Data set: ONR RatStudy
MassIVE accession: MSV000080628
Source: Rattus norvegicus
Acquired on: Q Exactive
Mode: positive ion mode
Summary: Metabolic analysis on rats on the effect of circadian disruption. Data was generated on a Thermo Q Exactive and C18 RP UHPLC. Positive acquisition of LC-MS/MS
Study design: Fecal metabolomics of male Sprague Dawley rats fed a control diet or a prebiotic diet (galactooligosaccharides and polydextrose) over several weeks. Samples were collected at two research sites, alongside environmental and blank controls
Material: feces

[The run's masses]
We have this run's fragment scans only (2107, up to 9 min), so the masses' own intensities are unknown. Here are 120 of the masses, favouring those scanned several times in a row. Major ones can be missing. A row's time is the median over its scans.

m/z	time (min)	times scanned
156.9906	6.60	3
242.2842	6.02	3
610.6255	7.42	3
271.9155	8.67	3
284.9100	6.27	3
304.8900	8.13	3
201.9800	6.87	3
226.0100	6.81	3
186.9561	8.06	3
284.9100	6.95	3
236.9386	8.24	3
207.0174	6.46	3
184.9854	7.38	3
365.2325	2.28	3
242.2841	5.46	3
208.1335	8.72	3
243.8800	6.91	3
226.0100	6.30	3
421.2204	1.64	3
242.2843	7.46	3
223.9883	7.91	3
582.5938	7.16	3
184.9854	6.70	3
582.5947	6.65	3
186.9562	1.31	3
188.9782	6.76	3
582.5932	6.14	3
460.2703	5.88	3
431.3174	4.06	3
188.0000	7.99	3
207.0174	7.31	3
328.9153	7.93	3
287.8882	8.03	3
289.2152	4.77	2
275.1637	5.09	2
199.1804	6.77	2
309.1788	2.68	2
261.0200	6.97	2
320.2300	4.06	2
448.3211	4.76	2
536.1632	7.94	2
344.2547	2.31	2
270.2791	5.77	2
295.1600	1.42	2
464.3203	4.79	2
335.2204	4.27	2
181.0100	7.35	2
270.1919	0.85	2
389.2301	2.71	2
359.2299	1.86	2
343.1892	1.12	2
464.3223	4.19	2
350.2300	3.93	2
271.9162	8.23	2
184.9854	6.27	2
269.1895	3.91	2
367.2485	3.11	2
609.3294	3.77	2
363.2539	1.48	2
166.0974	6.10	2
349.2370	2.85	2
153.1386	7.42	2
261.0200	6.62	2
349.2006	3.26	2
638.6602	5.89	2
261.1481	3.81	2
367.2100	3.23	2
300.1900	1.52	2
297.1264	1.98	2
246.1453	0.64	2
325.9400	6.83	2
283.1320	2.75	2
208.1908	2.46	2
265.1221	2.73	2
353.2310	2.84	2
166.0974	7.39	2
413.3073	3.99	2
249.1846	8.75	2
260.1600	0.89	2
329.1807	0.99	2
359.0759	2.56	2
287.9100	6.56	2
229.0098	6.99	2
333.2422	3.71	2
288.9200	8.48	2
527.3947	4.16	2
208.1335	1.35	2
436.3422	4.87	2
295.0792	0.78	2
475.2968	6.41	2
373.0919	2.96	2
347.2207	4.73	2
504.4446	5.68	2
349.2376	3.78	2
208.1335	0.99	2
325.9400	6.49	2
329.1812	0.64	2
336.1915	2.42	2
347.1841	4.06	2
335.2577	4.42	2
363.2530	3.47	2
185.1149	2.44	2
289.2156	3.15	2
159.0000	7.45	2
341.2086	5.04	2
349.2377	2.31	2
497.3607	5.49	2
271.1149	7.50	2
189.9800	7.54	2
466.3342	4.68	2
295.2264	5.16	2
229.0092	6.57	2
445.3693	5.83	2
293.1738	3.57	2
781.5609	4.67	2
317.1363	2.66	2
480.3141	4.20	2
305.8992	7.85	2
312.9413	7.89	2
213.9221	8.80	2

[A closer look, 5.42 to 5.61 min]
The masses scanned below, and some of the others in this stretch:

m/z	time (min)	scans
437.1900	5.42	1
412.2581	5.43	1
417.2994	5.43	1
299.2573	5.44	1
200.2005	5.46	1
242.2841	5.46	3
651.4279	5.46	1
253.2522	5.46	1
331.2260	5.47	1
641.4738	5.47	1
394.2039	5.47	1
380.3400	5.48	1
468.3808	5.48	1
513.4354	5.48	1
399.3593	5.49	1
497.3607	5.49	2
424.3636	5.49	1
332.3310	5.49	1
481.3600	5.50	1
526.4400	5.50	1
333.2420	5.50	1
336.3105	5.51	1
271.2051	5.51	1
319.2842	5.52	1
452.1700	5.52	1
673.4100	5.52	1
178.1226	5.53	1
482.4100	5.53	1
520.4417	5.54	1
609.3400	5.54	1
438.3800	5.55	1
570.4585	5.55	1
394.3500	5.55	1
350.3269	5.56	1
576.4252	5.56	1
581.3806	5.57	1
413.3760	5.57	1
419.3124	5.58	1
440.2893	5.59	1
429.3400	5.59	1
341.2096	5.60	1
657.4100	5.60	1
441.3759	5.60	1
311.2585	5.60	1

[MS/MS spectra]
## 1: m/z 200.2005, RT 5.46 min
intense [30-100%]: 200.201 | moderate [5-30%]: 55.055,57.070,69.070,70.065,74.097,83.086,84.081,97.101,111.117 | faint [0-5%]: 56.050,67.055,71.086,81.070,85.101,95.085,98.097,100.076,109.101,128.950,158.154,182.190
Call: Ion formula C12H26NO+; adduct and structure open.
Annotated peaks:
  55.055 C4H7+
  56.050 C3H6N+
  57.070 C4H9+
  67.055 C5H7+
  69.070 C5H9+
  70.065 C4H8N+
  71.086 C5H11+
  74.097 C4H12N+
  81.070 C6H9+
  83.086 C6H11+
  84.081 C5H10N+
  85.101 C6H13+
  95.085 C7H11+
  97.101 C7H13+
  98.097 C6H12N+
  100.076 C5H10NO+
  109.101 C8H13+
  111.117 C8H15+ (loss of C4H11NO)
  158.154 C9H20NO+ (loss of C3H6)
  182.190 C12H24N+ (loss of H2O)
  200.201 C12H26NO+ precursor

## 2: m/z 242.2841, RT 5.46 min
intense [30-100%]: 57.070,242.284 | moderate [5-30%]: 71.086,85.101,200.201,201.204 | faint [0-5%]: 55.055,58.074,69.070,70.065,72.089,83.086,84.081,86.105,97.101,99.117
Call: Ion formula C16H36N+; adduct and structure open.
Annotated peaks:
  57.070 C4H9+
  69.070 C5H9+
  71.086 C5H11+
  83.086 C6H11+
  85.101 C6H13+
  242.284 C16H36N+ precursor

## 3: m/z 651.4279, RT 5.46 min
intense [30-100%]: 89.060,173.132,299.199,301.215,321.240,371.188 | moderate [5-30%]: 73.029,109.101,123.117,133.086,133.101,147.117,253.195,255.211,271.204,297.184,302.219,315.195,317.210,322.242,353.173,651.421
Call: Small ions: 173.132 C13H17+, 147.117 C11H15+, 133.101 C10H13+, 123.117 C9H15+, 109.101 C8H13+, 89.060 C4H9O2+, 73.029 C3H5O2+.

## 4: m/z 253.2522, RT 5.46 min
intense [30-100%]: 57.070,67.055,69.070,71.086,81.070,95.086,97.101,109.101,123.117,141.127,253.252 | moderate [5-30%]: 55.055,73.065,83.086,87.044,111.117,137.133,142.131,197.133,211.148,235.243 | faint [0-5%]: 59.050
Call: Ion formula C17H33O+; adduct and structure open.
Annotated peaks:
  55.055 C4H7+
  57.070 C4H9+
  59.050 C3H7O+
  67.055 C5H7+
  69.070 C5H9+
  71.086 C5H11+
  73.065 C4H9O+
  81.070 C6H9+
  83.086 C6H11+
  95.086 C7H11+
  97.101 C7H13+
  109.101 C8H13+
  111.117 C8H15+
  123.117 C9H15+
  137.133 C10H17+
  141.127 C9H17O+
  235.243 C17H31+ (loss of H2O)
  253.252 C17H33O+ precursor

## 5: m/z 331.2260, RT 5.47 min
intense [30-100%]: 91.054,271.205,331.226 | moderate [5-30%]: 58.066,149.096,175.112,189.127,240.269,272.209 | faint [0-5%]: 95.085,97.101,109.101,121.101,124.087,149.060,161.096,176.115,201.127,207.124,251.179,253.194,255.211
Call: Ion C21H31O3+, likely [M+H]+ of C21H30O3; structure open.
Annotated peaks:
  91.054 C7H7+
  97.101 C7H13+
  109.101 C8H13+
  121.101 C9H13+
  149.060 C9H9O2+
  149.096 C10H13O+
  161.096 C11H13O+
  175.112 C12H15O+
  189.127 C13H17O+
  201.127 C14H17O+
  251.179 C19H23+
  253.194 C19H25+ (loss of C2H6O3)
  255.211 C19H27+ (loss of C2H4O3)
  271.205 C19H27O+ (loss of C2H4O2)
  331.226 C21H31O3+ precursor
Structure candidates for C21H30O3 [M+H]+, most likely first:
  COC(=O)C1(C)CCCC2(C)C3CC4C(=O)CC3(C=C4C)CCC12 8%
  COC(=O)C1(C)CCCC2(C)C1CCC13CC4OC=CC41CCC23 4%
  COC(=O)C1(C)CCCC2(C)C3CC4CCC3(C=C4C=O)CCC12 4%
  other 84%

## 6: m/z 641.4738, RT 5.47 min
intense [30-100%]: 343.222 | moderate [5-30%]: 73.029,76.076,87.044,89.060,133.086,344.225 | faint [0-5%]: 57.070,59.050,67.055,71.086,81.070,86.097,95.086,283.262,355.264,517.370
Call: Best ion formula, uncertain: C40H65O6+. A better scan would help confirm this. Much of the strong signal is not assigned to this ion.

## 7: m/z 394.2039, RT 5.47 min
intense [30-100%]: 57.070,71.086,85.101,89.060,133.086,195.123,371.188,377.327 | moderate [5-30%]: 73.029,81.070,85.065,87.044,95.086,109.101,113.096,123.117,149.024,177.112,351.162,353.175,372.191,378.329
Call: Small ions: 123.117 C9H15+, 109.101 C8H13+, 95.086 C7H11+, 89.060 C4H9O2+, 87.044 C4H7O2+, 85.101 C6H13+, 81.070 C6H9+, 73.029 C3H5O2+, 71.086 C5H11+, 57.070 C4H9+.

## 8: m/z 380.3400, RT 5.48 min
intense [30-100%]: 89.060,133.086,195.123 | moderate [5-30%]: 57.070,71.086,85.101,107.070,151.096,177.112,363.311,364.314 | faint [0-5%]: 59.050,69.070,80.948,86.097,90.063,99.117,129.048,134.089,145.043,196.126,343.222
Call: Likely 3,6,9,12-Tetraoxatetracosan-1-ol, CCCCCCCCCCCCOCCOCCOCCOCCO or a close isomer (C20H42O5, [M+NH4]+). Class: Organooxygen compounds.
Annotated peaks:
  57.070 C4H9+
  71.086 C5H11+
  85.101 C6H13+
  107.070 C4H11O3+
  151.096 C6H15O4+
  195.123 C8H19O5+
  363.311 C20H43O5+ (loss of NH3)

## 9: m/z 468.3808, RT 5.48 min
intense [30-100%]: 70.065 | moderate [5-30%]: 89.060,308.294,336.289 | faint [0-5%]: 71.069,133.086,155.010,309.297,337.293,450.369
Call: Small ions: 89.060 C4H9O2+, 70.065 C4H8N+. Formula candidates: C26H50N3O4+, score 0.18; C29H51NNaO2+, score 0.08.

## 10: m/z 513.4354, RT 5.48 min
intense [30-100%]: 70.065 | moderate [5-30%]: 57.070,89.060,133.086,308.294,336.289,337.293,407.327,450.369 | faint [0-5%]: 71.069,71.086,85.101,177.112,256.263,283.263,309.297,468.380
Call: Best ion formula, uncertain: C28H57N4O4+.
Annotated peaks:
  57.070 C4H9+
  70.065 C4H8N+
  71.086 C5H11+
  308.294 C20H38NO+
  336.289 C21H38NO2+
  450.369 C26H48N3O3+
Structure candidates for C28H56N4O4 [M+H]+, most likely first:
  CCCCCCCCCCCCCCCCCC(=O)NC(CCCN)C(=O)NC(CCCN)C(=O)O 8%
  CCCCCCCCCCCCCCCC(=O)NC(CCCN)C(=O)NC(CCCN)C(=O)OCC 7%
  other 85%

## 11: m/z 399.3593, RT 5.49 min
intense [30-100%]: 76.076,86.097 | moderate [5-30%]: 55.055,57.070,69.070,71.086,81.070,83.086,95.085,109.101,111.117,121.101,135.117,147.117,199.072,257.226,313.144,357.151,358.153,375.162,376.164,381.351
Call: Ion C23H47N2O3+, likely [M+H]+ of C23H46N2O3; structure open.
Annotated peaks:
  55.055 C4H7+
  57.070 C4H9+
  69.070 C5H9+
  71.086 C5H11+
  76.076 C3H10NO+
  81.070 C6H9+
  83.086 C6H11+
  86.097 C5H12N+
  95.085 C7H11+
  109.101 C8H13+
  111.117 C8H15+
  121.101 C9H13+
  135.117 C10H15+
  147.117 C11H15+

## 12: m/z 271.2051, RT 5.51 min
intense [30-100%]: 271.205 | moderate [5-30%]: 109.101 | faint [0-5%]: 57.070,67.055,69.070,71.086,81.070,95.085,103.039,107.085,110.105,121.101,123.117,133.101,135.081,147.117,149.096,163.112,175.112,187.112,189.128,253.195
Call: Ion formula C19H27O+; adduct and structure open.
Annotated peaks:
  57.070 C4H9+
  67.055 C5H7+
  69.070 C5H9+
  71.086 C5H11+
  81.070 C6H9+
  95.085 C7H11+
  107.085 C8H11+
  109.101 C8H13+
  121.101 C9H13+
  123.117 C9H15+
  133.101 C10H13+
  135.081 C9H11O+
  147.117 C11H15+
  149.096 C10H13O+
  163.112 C11H15O+
  175.112 C12H15O+ (loss of C7H12)
  187.112 C13H15O+ (loss of C6H12)
  189.128 C13H17O+ (loss of C6H10)
  253.195 C19H25+ (loss of H2O)
  271.205 C19H27O+ precursor

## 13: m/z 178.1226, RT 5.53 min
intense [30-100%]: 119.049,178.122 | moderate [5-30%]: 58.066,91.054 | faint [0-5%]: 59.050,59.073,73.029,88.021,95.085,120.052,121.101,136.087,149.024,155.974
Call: Ion formula C11H16NO+; adduct and structure open.
Annotated peaks:
  58.066 C3H8N+
  59.050 C3H7O+
  91.054 C7H7+ (loss of C4H9NO)
  119.049 C8H7O+ (loss of C3H9N)
  178.122 C11H16NO+ precursor
Structure candidates for C11H16NO [M]+, most likely first:
  (3-formylphenyl)methyl-trimethylazanium, C[N+](C)(C)Cc1cccc(C=O)c1 31%
  (2-formylphenyl)methyl-trimethylazanium, C[N+](C)(C)Cc1ccccc1C=O 27%
  trimethyl(phenacyl)azanium, C[N+](C)(C)CC(=O)c1ccccc1 16%
  (4-formylphenyl)methyl-trimethylazanium, C[N+](C)(C)Cc1ccc(C=O)cc1 4%
  other 22%

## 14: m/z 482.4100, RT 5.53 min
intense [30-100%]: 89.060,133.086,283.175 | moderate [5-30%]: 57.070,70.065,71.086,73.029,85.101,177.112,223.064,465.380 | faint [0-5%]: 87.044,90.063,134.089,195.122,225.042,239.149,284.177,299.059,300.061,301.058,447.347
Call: Small ions: 89.060 C4H9O2+, 85.101 C6H13+, 73.029 C3H5O2+, 71.086 C5H11+, 70.065 C4H8N+, 57.070 C4H9+.

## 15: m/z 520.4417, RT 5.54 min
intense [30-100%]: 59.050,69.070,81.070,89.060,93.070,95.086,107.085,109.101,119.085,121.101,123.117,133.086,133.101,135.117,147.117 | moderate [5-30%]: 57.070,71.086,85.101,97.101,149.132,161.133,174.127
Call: Small ions: 174.127 C12H16N+, 161.133 C12H17+, 149.132 C11H17+, 147.117 C11H15+, 135.117 C10H15+, 133.101 C10H13+, 123.117 C9H15+, 121.101 C9H13+, 119.085 C9H11+, 109.101 C8H13+, 107.085 C8H11+, 97.101 C7H13+, 95.086 C7H11+, 93.070 C7H9+, 89.060 C4H9O2+, 85.101 C6H13+, 81.070 C6H9+, 71.086 C5H11+, 69.070 C5H9+, 59.050 C3H7O+, 57.070 C4H9+.

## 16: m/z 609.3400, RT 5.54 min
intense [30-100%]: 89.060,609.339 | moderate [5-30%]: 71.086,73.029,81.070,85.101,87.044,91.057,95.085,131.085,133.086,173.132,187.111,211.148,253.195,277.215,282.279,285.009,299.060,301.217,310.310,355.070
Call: Likely Cc1cc(CCC(=O)OCCOCCOCCOC(=O)CCc2cc(C)c(O)c(C(C)(C)C)c2)cc(C(C)(C)C)c1O (C34H50O8, [M+Na]+). Class: Benzene and substituted derivatives. This ion alone may not settle the call.
Annotated peaks:
  71.086 C5H11+
  73.029 C3H5O2+
  81.070 C6H9+
  85.101 C6H13+
  87.044 C4H7O2+
  95.085 C7H11+
  131.085 C10H11+
  173.132 C13H17+
  187.111 C13H15O+
  211.148 C16H19+
  253.195 C19H25+
  301.217 C20H29O2+
  609.339 C34H50NaO8+ precursor

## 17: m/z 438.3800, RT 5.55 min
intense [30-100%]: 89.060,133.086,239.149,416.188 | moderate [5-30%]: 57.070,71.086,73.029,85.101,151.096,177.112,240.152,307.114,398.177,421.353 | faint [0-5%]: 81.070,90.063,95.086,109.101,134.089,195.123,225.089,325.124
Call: Ion C23H52NO6+, likely [M+NH4]+ of C23H48O6; structure open. Class: Organooxygen compounds.
Annotated peaks:
  57.070 C4H9+
  71.086 C5H11+
  73.029 C3H5O2+
  85.101 C6H13+
  95.086 C7H11+
  109.101 C8H13+
  151.096 C6H15O4+
  239.149 C10H23O6+
  421.353 C23H49O6+ (loss of NH3)
Structure candidates for C23H48O6 [M+NH4]+, most likely first:
  2-[2-[2-[2-(2-tridecoxyethoxy)ethoxy]ethoxy]ethoxy]ethanol, CCCCCCCCCCCCCOCCOCCOCCOCCOCCO 13%
  CCCCCCCCCCCC(C)OCCOCCOCCOCCOCCO (in silico) 8%
  CCCCCCCC(CCCCC)OCCOCCOCCOCCOCCO 3%
  other 76%

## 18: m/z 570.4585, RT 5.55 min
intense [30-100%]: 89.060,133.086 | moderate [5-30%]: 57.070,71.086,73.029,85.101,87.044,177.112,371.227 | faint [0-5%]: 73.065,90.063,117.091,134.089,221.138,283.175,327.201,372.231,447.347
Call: Ion C29H64NO9+, likely [M+NH4]+ of C29H60O9; structure open. Class: Organooxygen compounds.
Annotated peaks:
  57.070 C4H9+
  71.086 C5H11+
  73.029 C3H5O2+
  85.101 C6H13+
  87.044 C4H7O2+
  89.060 C4H9O2+
  133.086 C6H13O3+
  177.112 C8H17O4+
  371.227 C16H35O9+
Structure candidates for C29H60O9 [M+NH4]+, most likely first:
  CCCCCCCCCCCC(C)OCCOCCOCCOCCOCCOCCOCCOCCO 26%
  CCCCCCCCCCCCCOCCOCCOCCOCCOCCOCCOCCOCCO 14%
  CCCCCCCCCCC(CC)OCCOCCOCCOCCOCCOCCOCCOCCO (in silico) 4%
  CCCCCCC(CCCCCC)OCCOCCOCCOCCOCCOCCOCCOCCO (in silico) 3%
  other 53%

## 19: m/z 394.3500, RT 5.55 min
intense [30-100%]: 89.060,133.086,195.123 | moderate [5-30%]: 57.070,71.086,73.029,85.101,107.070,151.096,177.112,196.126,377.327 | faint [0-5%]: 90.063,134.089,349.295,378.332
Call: Ion C21H48NO5+, likely [M+NH4]+ of C21H44O5; structure open. Class: Organooxygen compounds.
Annotated peaks:
  57.070 C4H9+
  71.086 C5H11+
  73.029 C3H5O2+
  85.101 C6H13+
  107.070 C4H11O3+
  151.096 C6H15O4+
  195.123 C8H19O5+
  377.327 C21H45O5+ (loss of NH3)

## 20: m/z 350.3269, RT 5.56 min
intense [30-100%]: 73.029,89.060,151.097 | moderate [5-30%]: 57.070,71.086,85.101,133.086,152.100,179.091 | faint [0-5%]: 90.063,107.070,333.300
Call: Tentatively 2-[2-(2-tridecoxyethoxy)ethoxy]ethanol, CCCCCCCCCCCCCOCCOCCOCCO or a related isomer (C19H40O4, [M+NH4]+). Class: Organooxygen compounds.
Annotated peaks:
  57.070 C4H9+
  71.086 C5H11+
  73.029 C3H5O2+
  85.101 C6H13+
  107.070 C4H11O3+
  151.097 C6H15O4+

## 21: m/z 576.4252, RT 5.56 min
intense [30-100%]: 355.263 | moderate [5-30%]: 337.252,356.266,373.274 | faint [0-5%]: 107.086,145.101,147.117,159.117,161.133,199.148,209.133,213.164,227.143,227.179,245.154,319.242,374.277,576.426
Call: Best ion formula, uncertain: C34H58NO6+.
Annotated peaks:
  213.164 C16H21+
  245.154 C16H21O2+
  355.263 C24H35O2+
  373.274 C24H37O3+
  576.426 C34H58NO6+ precursor

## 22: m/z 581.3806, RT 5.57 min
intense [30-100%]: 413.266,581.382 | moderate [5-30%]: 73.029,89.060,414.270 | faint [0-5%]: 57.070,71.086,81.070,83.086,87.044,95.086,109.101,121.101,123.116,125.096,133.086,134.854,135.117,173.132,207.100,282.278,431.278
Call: Small ions: 109.101 C8H13+, 89.060 C4H9O2+, 87.044 C4H7O2+, 81.070 C6H9+, 73.029 C3H5O2+. Formula candidates: C31H53N2O8+, score 0.09.

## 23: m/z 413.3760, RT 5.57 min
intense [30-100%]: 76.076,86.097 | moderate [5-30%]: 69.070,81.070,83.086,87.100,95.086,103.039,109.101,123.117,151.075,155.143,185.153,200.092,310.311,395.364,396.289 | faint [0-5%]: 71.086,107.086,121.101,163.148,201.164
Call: Neutral losses: H2O to 395.364. Formula candidates: C24H49N2O3+, score 0.52. The first would be C24H48N2O3 as [M+H]+. If C24H49N2O3+: peaks explained: 395.364 C24H47N2O2+, 310.311 C20H40NO+, 201.164 C15H21+, 185.153 C11H21O2+, 163.148 C12H19+, 155.143 C10H19O+, 151.075 C9H11O2+, 123.117 C9H15+, 121.101 C9H13+, 109.101 C8H13+, 107.086 C8H11+, 103.039 C4H7O3+, 95.086 C7H11+, 86.097 C5H12N+, 83.086 C6H11+, 81.070 C6H9+, 76.076 C3H10NO+, 71.086 C5H11+, 69.070 C5H9+.

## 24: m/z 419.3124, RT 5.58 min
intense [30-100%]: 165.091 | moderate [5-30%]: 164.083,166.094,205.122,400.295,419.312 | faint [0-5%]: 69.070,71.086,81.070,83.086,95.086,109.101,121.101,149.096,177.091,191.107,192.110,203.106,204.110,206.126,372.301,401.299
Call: Ion C26H43O4+, likely [M+H]+ of C26H42O4; structure open.
Annotated peaks:
  164.083 C10H12O2+•
  165.091 C10H13O2+
  205.122 C13H17O2+
  400.295 C26H40O3+•
  419.312 C26H43O4+ precursor
Structure candidates for C26H42O4 [M+H]+, most likely first:
  11'-Carboxy-alpha-chromanol, Cc1c(C)c2c(c(C)c1O)CCC(C)(CCCC(C)CCCC(C)CCC(=O)O)O2 50%
  CCCCCCOCCCCCCC(=O)C1(C)CCc2c(C)c(O)c(C)c(C)c2O1 3%
  other 47%

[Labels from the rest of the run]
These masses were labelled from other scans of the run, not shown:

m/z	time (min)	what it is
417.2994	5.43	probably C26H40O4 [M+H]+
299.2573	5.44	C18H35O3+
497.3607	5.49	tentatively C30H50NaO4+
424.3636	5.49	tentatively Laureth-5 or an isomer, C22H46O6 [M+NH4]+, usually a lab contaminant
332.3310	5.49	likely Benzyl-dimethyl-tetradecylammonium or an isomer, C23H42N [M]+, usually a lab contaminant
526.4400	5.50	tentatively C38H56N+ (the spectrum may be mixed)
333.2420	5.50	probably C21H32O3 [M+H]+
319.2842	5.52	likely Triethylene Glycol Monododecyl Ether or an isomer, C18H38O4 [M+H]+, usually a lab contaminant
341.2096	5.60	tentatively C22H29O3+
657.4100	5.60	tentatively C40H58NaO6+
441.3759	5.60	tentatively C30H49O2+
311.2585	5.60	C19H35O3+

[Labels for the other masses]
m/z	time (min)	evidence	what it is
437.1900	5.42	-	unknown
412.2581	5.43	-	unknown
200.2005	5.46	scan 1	C12H26NO+
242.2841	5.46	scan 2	C16H36N+
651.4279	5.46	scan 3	unknown
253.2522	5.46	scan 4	C17H33O+
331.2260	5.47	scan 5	probably C21H30O3 [M+H]+
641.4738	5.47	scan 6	tentatively C40H65O6+ (the spectrum may be mixed)
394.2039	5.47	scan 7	unknown
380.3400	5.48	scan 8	likely 3,6,9,12-Tetraoxatetracosan-1-ol or an isomer, C20H42O5 [M+NH4]+, usually a lab contaminant
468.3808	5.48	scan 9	unknown
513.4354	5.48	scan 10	tentatively C28H57N4O4+
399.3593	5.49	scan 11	probably C23H46N2O3 [M+H]+
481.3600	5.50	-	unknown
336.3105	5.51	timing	probably [M+NH4]+ of the molecule that gives 319.2842 (likely Triethylene Glycol Monododecyl Ether or an isomer), usually a lab contaminant
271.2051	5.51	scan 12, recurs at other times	C19H27O+ (perhaps background, or a peak's tail)
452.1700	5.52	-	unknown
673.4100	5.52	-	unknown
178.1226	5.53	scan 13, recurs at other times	C11H16NO+ (perhaps background, or a peak's tail)
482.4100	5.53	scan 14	unknown
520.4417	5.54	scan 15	unknown
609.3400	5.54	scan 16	likely Cc1cc(CCC(=O)OCCOCCOCCOC(=O)CCc2cc(C)c(O)c(C(C)(C)C)c2)cc(C(C)(C)C)c1O, C34H50O8 [M+Na]+, usually a lab contaminant
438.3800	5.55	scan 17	probably C23H48O6 [M+NH4]+
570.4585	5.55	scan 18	probably C29H60O9 [M+NH4]+
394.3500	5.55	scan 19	probably C21H44O5 [M+NH4]+
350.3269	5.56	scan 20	tentatively 2-[2-(2-tridecoxyethoxy)ethoxy]ethanol or an isomer, C19H40O4 [M+NH4]+, usually a lab contaminant
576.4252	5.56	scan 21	tentatively C34H58NO6+
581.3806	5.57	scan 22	unknown
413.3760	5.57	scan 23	unknown
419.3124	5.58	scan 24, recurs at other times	probably C26H42O4 [M+H]+ (perhaps background, or a peak's tail)
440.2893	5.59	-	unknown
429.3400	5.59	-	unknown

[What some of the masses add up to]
- At 5.52 min, 2 masses probably come from one molecule, likely Triethylene Glycol Monododecyl Ether or an isomer (C18H38O4), usually a lab contaminant: 319.2842 [M+H]+ and 336.3105 [M+NH4]+.